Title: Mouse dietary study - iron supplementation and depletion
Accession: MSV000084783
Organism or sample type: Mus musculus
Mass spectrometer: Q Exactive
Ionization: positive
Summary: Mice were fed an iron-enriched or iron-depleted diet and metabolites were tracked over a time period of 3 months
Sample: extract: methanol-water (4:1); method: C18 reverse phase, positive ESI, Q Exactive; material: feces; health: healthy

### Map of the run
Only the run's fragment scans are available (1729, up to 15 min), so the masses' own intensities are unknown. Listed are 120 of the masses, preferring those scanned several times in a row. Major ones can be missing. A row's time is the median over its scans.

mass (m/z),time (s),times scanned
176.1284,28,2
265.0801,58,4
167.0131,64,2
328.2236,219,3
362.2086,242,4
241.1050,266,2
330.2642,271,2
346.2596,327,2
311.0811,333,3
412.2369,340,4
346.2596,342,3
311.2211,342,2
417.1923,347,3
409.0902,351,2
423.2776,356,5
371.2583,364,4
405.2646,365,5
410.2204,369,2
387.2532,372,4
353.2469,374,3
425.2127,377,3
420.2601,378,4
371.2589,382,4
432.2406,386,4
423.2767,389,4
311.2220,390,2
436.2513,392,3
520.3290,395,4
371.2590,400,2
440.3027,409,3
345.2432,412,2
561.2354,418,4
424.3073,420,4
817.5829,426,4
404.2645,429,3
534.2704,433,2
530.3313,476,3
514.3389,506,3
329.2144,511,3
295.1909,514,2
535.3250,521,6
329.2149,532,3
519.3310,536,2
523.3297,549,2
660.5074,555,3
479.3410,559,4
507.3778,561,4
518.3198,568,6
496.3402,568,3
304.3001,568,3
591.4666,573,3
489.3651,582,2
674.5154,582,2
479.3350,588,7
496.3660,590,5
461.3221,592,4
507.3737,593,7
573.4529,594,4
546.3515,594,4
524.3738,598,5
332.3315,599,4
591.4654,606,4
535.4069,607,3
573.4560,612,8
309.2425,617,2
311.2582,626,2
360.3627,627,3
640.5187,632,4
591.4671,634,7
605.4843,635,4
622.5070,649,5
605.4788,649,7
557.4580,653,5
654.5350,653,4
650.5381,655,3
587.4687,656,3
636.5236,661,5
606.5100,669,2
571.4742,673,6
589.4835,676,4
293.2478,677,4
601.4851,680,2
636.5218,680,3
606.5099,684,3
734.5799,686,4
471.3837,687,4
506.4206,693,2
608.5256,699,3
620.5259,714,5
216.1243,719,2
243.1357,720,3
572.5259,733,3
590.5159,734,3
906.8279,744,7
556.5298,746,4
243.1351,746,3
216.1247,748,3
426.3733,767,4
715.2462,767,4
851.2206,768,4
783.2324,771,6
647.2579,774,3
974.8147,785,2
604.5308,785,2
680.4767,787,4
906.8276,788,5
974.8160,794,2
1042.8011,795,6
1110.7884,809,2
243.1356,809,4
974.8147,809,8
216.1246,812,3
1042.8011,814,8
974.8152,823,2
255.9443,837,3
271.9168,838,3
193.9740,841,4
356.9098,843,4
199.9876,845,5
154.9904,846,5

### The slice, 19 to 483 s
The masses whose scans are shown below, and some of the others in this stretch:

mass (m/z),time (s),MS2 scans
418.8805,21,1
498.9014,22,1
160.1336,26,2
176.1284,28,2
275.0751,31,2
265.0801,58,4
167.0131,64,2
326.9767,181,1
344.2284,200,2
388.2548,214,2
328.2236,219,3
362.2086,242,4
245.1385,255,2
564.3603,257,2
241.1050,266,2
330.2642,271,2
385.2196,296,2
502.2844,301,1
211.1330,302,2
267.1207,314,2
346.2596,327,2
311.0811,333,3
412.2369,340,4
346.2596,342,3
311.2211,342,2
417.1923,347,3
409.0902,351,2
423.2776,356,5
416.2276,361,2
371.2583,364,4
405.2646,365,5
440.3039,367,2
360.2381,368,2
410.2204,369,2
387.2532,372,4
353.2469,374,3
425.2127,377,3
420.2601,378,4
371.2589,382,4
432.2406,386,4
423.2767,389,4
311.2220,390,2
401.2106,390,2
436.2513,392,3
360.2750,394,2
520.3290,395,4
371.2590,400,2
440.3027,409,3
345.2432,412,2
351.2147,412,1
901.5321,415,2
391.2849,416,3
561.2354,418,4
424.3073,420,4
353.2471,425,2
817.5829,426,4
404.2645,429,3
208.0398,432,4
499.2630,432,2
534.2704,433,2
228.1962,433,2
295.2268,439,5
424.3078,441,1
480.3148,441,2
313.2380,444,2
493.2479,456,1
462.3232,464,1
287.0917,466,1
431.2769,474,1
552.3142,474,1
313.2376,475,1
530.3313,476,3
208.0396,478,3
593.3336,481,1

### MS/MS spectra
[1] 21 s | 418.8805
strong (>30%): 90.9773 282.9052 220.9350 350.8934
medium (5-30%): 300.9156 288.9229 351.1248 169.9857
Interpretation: Likely inorganic or metal-containing ion. (p = 0.80)

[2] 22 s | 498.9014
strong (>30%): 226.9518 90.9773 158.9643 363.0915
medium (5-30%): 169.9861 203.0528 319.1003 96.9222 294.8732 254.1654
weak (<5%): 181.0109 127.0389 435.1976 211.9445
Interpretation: Likely salt cluster ion. (p = 0.96)

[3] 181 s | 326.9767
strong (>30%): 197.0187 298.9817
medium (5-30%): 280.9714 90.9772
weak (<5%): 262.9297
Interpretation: Precursor loses CO to 298.9817, CH2O2 to 280.9714. No formula scored well. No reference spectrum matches.

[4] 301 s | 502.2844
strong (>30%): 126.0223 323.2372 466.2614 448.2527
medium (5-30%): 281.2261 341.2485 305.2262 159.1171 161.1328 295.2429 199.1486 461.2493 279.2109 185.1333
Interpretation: Likely formula C25H43NO7S ([M+H]+, ion C25H44NO7S+). (p = 0.96). Class: Steroids and steroid derivatives.
Fragment ions:
  466.2614: C25H40NO5S+ (loss of 2 H2O)
  448.2527: C25H38NO4S+ (loss of 3 H2O)
  341.2485: C23H33O2+
  323.2372: C23H31O+
  305.2262: C23H29+
  295.2429: C22H31+
  199.1486: C15H19+
  185.1333: C14H17+
  161.1328: C12H17+
  159.1171: C12H15+
  126.0223: C2H8NO3S+
Chance of each structure for C25H43NO7S [M+H]+:
  CC(CC(=O)NCCS(=O)(=O)O)C1CCC2C3C(O)C(O)C4CC(O)CCC4(C)C3CCC12C (in silico) 12%
  something else 88%

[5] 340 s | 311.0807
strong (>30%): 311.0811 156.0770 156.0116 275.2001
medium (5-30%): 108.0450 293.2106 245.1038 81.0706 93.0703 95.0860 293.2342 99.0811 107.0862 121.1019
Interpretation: [M+H]+ of C12H14N4O4S; best candidate, uncertain: Sulfadimethoxine, COc1cc(NS(=O)(=O)c2ccc(N)cc2)nc(OC)n1. (p = 0.51). Class: Benzene and substituted derivatives.
Fragment ions:
  311.0811: C12H15N4O4S+ (precursor)
  245.1038: C12H13N4O2+ (loss of H2O2S)
  156.0770: C6H10N3O2+ (loss of C6H5NO2S)
  156.0116: C6H6NO2S+ (loss of C6H9N3O2)
  121.1019: C9H13+ (loss of C3H2N4O4S)
  108.0450: C6H6NO+
  107.0862: C8H11+
  99.0811: C6H11O+
  95.0860: C7H11+
  93.0703: C7H9+
  81.0706: C6H9+
Chance of each structure for C12H14N4O4S [M+H]+:
  Sulfadimethoxine, COc1cc(NS(=O)(=O)c2ccc(N)cc2)nc(OC)n1 51%
  sulphamoprine, COc1cc(OC)nc(NS(=O)(=O)c2ccc(N)cc2)n1 15%
  Sulfadoxine, COc1ncnc(NS(=O)(=O)c2ccc(N)cc2)c1OC 8%
  something else 26%

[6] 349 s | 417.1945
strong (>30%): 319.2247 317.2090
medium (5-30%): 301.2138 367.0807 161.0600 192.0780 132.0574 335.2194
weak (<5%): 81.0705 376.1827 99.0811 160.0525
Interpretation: Ion formula probably C18H34NaO7S+. (p = 0.66).
Fragment ions:
  335.2194: C18H32NaO4+ (loss of H2O3S)
  319.2247: C18H32NaO3+ (loss of H2O4S)
  161.0600: C10H9O2+
  99.0811: C6H11O+
  81.0705: C6H9+
Chance of each structure for C18H34O7S [M+Na]+:
  8-(3-octyloxiran-2-yl)-8-sulfooctaneperoxoic acid, CCCCCCCCC1OC1C(CCCCCCC(=O)OO)S(=O)(=O)O 8%
  9-(3-heptyloxiran-2-yl)-9-sulfononaneperoxoic acid, CCCCCCCC1OC1C(CCCCCCCC(=O)OO)S(=O)(=O)O 7%
  10-hydroxy-11-(3-pentyloxiran-2-yl)-9-sulfoundecanoic acid, CCCCCC1OC1CC(O)C(CCCCCCCC(=O)O)S(=O)(=O)O 6%
  something else 79%

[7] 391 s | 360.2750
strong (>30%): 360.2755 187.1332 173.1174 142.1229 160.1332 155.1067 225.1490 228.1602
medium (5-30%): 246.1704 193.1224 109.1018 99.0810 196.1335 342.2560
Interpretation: Likely formula C19H37NO5 ([M+H]+, ion C19H38NO5+). (p = 0.87). Class: Fatty Acyls.
Fragment ions:
  360.2755: C19H38NO5+ (precursor)
  246.1704: C12H24NO4+ (loss of C7H14O)
  228.1602: C12H22NO3+ (loss of C7H16O2)
  196.1335: C11H18NO2+
  193.1224: C12H17O2+
  187.1332: C10H19O3+ (loss of C9H19NO2)
  173.1174: C9H17O3+ (loss of C10H21NO2)
  160.1332: C8H18NO2+
  155.1067: C9H15O2+
  142.1229: C8H16NO+
  109.1018: C8H13+
  99.0810: C6H11O+

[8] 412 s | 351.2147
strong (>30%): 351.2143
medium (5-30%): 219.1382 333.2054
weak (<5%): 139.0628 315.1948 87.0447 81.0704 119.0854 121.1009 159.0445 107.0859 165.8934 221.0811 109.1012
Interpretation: Precursor loses H2O to 333.2054, 2 H2O to 315.1948. Low-mass fragments fit 121.1009 C9H13+, 119.0854 C9H11+, 109.1012 C8H13+, 107.0859 C8H11+, 87.0447 C4H7O2+, 81.0704 C6H9+. No formula scored well. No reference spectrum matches.

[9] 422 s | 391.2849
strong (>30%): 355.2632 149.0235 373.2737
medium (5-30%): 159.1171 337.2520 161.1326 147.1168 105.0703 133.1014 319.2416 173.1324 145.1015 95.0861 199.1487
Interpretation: [M+H]+ of C24H38O4; probably 12-Ketolithocholic acid, CC(CCC(=O)O)C1CCC2C3CCC4CC(O)CCC4(C)C3CC(=O)C12C or a near isomer. (p = 0.74). Class: Steroids and steroid derivatives.
Fragment ions:
  373.2737: C24H37O3+ (loss of H2O)
  355.2632: C24H35O2+ (loss of 2 H2O)
  337.2520: C24H33O+ (loss of 3 H2O)
  319.2416: C24H31+
  199.1487: C15H19+ (loss of C9H20O4)
  173.1324: C13H17+
  161.1326: C12H17+
  159.1171: C12H15+
  149.0235: C8H5O3+
  147.1168: C11H15+
  145.1015: C11H13+
  133.1014: C10H13+
  105.0703: C8H9+
  95.0861: C7H11+
Chance of each structure for C24H38O4 [M+H]+:
  12-Ketolithocholic acid, CC(CCC(=O)O)C1CCC2C3CCC4CC(O)CCC4(C)C3CC(=O)C12C 28%
  3beta-Hydroxy-11-oxo-5beta-cholan-24-oic Acid, CC(CCC(=O)O)C1CCC2C3CCC4CC(O)CCC4(C)C3C(=O)CC12C 12%
  3alpha,7beta-Dihydroxy-5beta-chol-22-en-24-oic Acid, CC(C=CC(=O)O)C1CCC2C3C(O)CC4CC(O)CCC4(C)C3CCC12C 6%
  7beta-Hydroxy-12-oxo-5beta-cholan-24-oic Acid, CC(CCC(=O)O)C1CCC2C3C(O)CC4CCCCC4(C)C3CC(=O)C12C 5%
  something else 49%

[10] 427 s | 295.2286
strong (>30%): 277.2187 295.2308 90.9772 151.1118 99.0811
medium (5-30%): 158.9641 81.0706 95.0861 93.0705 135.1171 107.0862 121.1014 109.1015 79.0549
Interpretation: Precursor loses H2O to 277.2187. Low-mass fragments fit 135.1171 C10H15+, 121.1014 C9H13+, 109.1015 C8H13+, 107.0862 C8H11+, 99.0811 C6H11O+, 95.0861 C7H11+, 93.0705 C7H9+, 81.0706 C6H9+, 79.0549 C6H7+. No formula scored well. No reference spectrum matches.

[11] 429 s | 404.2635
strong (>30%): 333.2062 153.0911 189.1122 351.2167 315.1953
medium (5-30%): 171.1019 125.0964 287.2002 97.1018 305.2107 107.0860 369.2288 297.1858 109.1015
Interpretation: Likely formula C20H34O7 ([M+NH4]+, ion C20H38NO7+). This scan alone may not settle the call. (p = 0.92).
Fragment ions:
  369.2288: C20H33O6+ (loss of H2O + NH3)
  351.2167: C20H31O5+ (loss of 2 H2O + NH3)
  333.2062: C20H29O4+
  315.1953: C20H27O3+
  305.2107: C19H29O3+
  287.2002: C19H27O2+
  189.1122: C9H17O4+
  171.1019: C9H15O3+
  153.0911: C9H13O2+
  125.0964: C8H13O+
  109.1015: C8H13+
  107.0860: C8H11+
  97.1018: C7H13+

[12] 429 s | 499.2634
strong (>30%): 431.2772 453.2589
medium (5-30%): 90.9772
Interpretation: Precursor loses CH2O2 to 453.2589. Tentative formulas, best first: C24H39N2O9+ 0.55; C22H40N2NaO9+ 0.19. The first would be C24H38N2O9 as [M+H]+. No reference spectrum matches.

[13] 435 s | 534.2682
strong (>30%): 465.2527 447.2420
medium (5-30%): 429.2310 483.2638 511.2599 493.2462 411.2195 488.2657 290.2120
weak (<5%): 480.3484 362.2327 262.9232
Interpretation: Tentative formulas, best first: C28H40NO9+ 0.11. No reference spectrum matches.

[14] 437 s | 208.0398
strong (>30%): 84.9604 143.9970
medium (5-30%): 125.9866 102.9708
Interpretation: Likely calcium adduct ion: CaC7H10N3O2+. (p = 0.80)

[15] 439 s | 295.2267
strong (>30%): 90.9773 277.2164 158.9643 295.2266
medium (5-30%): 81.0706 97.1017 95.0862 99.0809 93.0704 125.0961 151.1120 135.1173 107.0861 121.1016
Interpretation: Likely formula C18H30O3 ([M+H]+, ion C18H31O3+). (p = 0.81).
Fragment ions:
  295.2266: C18H31O3+ (precursor)
  277.2164: C18H29O2+ (loss of H2O)
  151.1120: C10H15O+ (loss of C8H16O2)
  135.1173: C10H15+ (loss of C8H16O3)
  125.0961: C8H13O+ (loss of C10H18O2)
  121.1016: C9H13+ (loss of C9H18O3)
  107.0861: C8H11+ (loss of C10H20O3)
  99.0809: C6H11O+ (loss of C12H20O2)
  97.1017: C7H13+ (loss of C11H18O3)
  95.0862: C7H11+
  93.0704: C7H9+
  81.0706: C6H9+

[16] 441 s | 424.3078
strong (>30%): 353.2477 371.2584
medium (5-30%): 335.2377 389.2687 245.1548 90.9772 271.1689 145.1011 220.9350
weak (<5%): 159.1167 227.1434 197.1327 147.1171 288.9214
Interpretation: [M+NH4]+ of C24H38O5; best candidate, uncertain: 3-Dehydrocholic acid, CC(CCC(=O)O)C1CCC2C3C(O)CC4CC(=O)CCC4(C)C3CC(O)C12C. (p = 0.66). Class: Steroids and steroid derivatives.
Fragment ions:
  389.2687: C24H37O4+ (loss of H2O + NH3)
  371.2584: C24H35O3+ (loss of 2 H2O + NH3)
  353.2477: C24H33O2+
  335.2377: C24H31O+
  227.1434: C16H19O+
  197.1327: C15H17+
  159.1167: C12H15+
  147.1171: C11H15+
  145.1011: C11H13+
Chance of each structure for C24H38O5 [M+NH4]+:
  3-Dehydrocholic acid, CC(CCC(=O)O)C1CCC2C3C(O)CC4CC(=O)CCC4(C)C3CC(O)C12C 66%
  something else 34%

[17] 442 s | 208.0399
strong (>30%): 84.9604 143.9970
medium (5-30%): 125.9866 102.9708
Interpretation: Likely calcium adduct ion: CaC7H10N3O2+. (p = 0.80)

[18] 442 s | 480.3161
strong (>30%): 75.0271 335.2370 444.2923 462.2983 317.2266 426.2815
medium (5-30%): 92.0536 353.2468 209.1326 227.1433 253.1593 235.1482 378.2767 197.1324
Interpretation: [M+H]+ of C27H45NO4S; a weak lead is CSCCNC(=O)CCC(C)C1CCC2C3C(=O)CC4CC(O)CCC4(C)C3CC(O)C12C or something close to it. (p = 0.52). Class: Steroids and steroid derivatives.
Fragment ions:
  444.2923: C27H42NO2S+ (loss of 2 H2O)
  426.2815: C24H42O4S+•
  335.2370: C24H31O+
  317.2266: C24H29+
  253.1593: C18H21O+
  235.1482: C18H19+
  227.1433: C16H19O+
  209.1326: C16H17+
  197.1324: C15H17+
  92.0536: C3H10NS+
  75.0271: C3H7S+
Chance of each structure for C27H45NO4S [M+H]+:
  CSCCNC(=O)CCC(C)C1CCC2C3C(=O)CC4CC(O)CCC4(C)C3CC(O)C12C 32%
  something else 68%

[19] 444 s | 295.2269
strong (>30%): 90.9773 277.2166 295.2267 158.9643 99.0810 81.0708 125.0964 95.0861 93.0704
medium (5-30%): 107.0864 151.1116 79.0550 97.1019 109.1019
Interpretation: The ion is C18H31O3+. (p = 1.00).
Fragment ions:
  295.2267: C18H31O3+ (precursor)
  277.2166: C18H29O2+ (loss of H2O)
  151.1116: C10H15O+ (loss of C8H16O2)
  125.0964: C8H13O+ (loss of C10H18O2)
  109.1019: C8H13+ (loss of C10H18O3)
  107.0864: C8H11+ (loss of C10H20O3)
  99.0810: C6H11O+ (loss of C12H20O2)
  97.1019: C7H13+ (loss of C11H18O3)
  95.0861: C7H11+
  93.0704: C7H9+
  81.0708: C6H9+
  79.0550: C6H7+

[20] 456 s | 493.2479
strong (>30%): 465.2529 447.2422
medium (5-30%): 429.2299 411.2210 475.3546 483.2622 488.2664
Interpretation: Precursor loses CO to 465.2529, CH2O2 to 447.2422. Tentative formulas, best first: C23H41O9S+ 0.16. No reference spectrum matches.

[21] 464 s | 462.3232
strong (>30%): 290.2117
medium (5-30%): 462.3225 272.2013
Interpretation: Ion formula probably C27H44NO5+. (p = 0.60).
Fragment ions:
  462.3225: C27H44NO5+ (precursor)
  290.2117: C18H28NO2+ (loss of C9H16O3)
  272.2013: C18H26NO+ (loss of C9H18O4)

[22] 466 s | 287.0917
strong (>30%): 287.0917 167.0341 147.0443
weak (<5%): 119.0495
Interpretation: [M+H]+ of C16H14O5, probably Sakuranetin, COc1cc(O)c2c(c1)OC(c1ccc(O)cc1)CC2=O. (p = 0.74). Class: Flavonoids.
Fragment ions:
  287.0917: C16H15O5+ (precursor)
  167.0341: C8H7O4+ (loss of C8H8O)
  147.0443: C9H7O2+ (loss of C7H8O3)
  119.0495: C8H7O+ (loss of C8H8O4)
Chance of each structure for C16H14O5 [M+H]+:
  Sakuranetin, COc1cc(O)c2c(c1)OC(c1ccc(O)cc1)CC2=O 74%
  something else 26%

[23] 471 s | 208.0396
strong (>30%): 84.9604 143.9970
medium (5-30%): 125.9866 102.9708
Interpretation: Likely calcium adduct ion: CaC7H10N3O2+. (p = 0.80)

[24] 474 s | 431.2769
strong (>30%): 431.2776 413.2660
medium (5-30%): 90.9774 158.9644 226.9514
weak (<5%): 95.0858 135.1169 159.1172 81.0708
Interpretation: [M+Na]+ of C24H40O5; a weak lead is cholic acid, CC(CCC(=O)O)C1CCC2C3C(O)CC4CC(O)CCC4(C)C3CC(O)C12C or something close to it.

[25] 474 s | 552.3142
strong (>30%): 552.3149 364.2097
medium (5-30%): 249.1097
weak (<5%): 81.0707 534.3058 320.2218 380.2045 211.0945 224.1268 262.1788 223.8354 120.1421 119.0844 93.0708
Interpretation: Tentative formulas, best first: C27H47NNaO9+ 0.79. The first would be C27H47NO9 as [M+Na]+. Assuming C27H47NNaO9+: peaks explained: 534.3058 C27H45NNaO8+, 380.2045 C18H31NNaO6+, 364.2097 C18H31NNaO5+, 262.1788 C14H25NNaO2+, 249.1097 C12H18NaO4+, 224.1268 C10H19NNaO3+, 211.0945 C9H16NaO4+, 93.0708 C7H9+, 81.0707 C6H9+. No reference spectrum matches.

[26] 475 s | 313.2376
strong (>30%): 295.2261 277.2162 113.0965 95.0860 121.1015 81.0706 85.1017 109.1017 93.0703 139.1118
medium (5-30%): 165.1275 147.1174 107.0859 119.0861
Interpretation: The ion is C18H33O4+. (p = 0.99).
Fragment ions:
  277.2162: C18H29O2+ (loss of 2 H2O)
  165.1275: C11H17O+ (loss of C7H16O3)
  147.1174: C11H15+
  139.1118: C9H15O+ (loss of C9H18O3)
  121.1015: C9H13+ (loss of C9H20O4)
  119.0861: C9H11+
  113.0965: C7H13O+
  109.1017: C8H13+
  107.0859: C8H11+
  95.0860: C7H11+
  93.0703: C7H9+
  85.1017: C6H13+
  81.0706: C6H9+

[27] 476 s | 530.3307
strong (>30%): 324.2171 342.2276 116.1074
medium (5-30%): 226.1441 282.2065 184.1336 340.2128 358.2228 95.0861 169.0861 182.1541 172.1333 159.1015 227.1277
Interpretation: Ion formula probably C27H48NO9+. (p = 0.56).
Fragment ions:
  358.2228: C18H32NO6+ (loss of C9H16O3)
  342.2276: C18H32NO5+ (loss of C9H16O4)
  340.2128: C18H30NO5+ (loss of C9H18O4)
  324.2171: C18H30NO4+
  282.2065: C16H28NO3+
  227.1277: C12H19O4+
  226.1441: C12H20NO3+
  184.1336: C10H18NO2+
  182.1541: C11H20NO+
  172.1333: C9H18NO2+
  169.0861: C9H13O3+
  159.1015: C8H15O3+
  116.1074: C6H14NO+
  95.0861: C7H11+

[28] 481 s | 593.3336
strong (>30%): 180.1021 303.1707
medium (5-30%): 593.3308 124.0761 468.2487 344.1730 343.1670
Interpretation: [M+H]+ of C33H44N4O6, probably Urobilinogen, CCC1=C(C)C(Cc2[nH]c(Cc3[nH]c(CC4NC(=O)C(C)=C4CC)c(C)c3CCC(=O)O)c(CCC(=O)O)c2C)NC1=O. (p = 0.70). Class: Tetrapyrroles and derivatives.
Fragment ions:
  593.3308: C33H45N4O6+ (precursor)
  468.2487: C26H34N3O5+ (loss of C7H11NO)
  343.1670: C19H23N2O4+
  303.1707: C17H23N2O3+
  180.1021: C10H14NO2+
  124.0761: C7H10NO+
Chance of each structure for C33H44N4O6 [M+H]+:
  Urobilinogen, CCC1=C(C)C(Cc2[nH]c(Cc3[nH]c(CC4NC(=O)C(C)=C4CC)c(C)c3CCC(=O)O)c(CCC(=O)O)c2C)NC1=O 70%
  CCC1=C(C)C(Cc2[nH]c(Cc3[nH]c(CC4NC(=O)C(CC)=C4C)c(C)c3CCC(=O)O)c(CCC(=O)O)c2C)NC1=O 6%
  something else 24%

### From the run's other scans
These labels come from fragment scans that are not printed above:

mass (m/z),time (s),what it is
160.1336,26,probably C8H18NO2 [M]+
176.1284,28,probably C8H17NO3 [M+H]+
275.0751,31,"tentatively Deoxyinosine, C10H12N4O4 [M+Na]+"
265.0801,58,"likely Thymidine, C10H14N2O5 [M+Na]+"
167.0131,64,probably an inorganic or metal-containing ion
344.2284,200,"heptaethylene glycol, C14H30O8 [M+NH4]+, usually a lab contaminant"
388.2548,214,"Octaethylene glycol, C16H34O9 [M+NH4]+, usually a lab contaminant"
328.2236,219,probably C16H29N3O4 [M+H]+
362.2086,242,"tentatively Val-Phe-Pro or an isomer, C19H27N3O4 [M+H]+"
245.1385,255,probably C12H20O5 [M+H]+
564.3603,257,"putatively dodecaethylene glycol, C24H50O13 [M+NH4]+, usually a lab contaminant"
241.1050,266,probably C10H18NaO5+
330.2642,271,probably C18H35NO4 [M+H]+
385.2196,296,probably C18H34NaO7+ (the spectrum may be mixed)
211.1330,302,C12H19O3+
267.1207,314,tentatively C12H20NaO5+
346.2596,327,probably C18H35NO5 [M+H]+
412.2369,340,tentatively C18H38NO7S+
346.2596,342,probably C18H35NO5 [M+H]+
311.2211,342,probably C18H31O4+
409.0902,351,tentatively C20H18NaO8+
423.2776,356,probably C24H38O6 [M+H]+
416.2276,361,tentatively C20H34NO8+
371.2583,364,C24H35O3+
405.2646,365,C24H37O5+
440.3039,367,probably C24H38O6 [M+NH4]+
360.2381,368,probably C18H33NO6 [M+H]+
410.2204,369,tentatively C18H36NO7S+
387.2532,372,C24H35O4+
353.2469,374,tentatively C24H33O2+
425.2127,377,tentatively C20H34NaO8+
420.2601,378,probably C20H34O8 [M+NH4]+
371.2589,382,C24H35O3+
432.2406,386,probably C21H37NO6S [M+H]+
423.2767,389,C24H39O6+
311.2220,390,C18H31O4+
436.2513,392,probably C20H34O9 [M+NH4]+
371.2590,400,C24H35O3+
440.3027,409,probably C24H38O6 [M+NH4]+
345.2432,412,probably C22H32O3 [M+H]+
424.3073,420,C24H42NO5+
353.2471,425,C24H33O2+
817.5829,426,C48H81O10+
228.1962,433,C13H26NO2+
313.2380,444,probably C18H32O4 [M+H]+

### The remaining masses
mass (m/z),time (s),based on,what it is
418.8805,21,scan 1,probably an inorganic or metal-containing ion
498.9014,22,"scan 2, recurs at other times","probably a salt cluster ion (perhaps background, or a peak's tail)"
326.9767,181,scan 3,unlabelled
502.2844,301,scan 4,probably C25H43NO7S [M+H]+
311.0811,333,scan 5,"tentatively Sulfadimethoxine, C12H14N4O4S [M+H]+, often an added standard"
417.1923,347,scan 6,tentatively C18H34NaO7S+
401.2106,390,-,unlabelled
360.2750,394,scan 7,probably C19H37NO5 [M+H]+
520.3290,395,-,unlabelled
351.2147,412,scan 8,unlabelled
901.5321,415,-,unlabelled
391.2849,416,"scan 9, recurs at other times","likely 12-Ketolithocholic acid or an isomer, C24H38O4 [M+H]+ (perhaps background, or a peak's tail)"
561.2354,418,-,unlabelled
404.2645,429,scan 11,probably C20H34O7 [M+NH4]+
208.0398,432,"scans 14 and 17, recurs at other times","probably a calcium adduct ion (perhaps background, or a peak's tail)"
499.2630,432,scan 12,unlabelled
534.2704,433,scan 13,unlabelled
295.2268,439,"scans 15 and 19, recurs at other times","probably C18H30O3 [M+H]+ (perhaps background, or a peak's tail)"
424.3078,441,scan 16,"tentatively 3-Dehydrocholic acid, C24H38O5 [M+NH4]+"
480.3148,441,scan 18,"tentatively CSCCNC(=O)CCC(C)C1CCC2C3C(=O)CC4CC(O)CCC4(C)C3CC(O)C12C or an isomer, C27H45NO4S [M+H]+"
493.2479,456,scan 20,unlabelled
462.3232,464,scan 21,tentatively C27H44NO5+
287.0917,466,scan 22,"likely Sakuranetin, C16H14O5 [M+H]+"
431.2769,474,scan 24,"tentatively cholic acid or an isomer, C24H40O5 [M+Na]+"
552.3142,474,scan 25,unlabelled
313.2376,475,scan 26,C18H33O4+
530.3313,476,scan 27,tentatively C27H48NO9+
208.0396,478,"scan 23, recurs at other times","probably a calcium adduct ion (perhaps background, or a peak's tail)"
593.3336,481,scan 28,"likely Urobilinogen, C33H44N4O6 [M+H]+"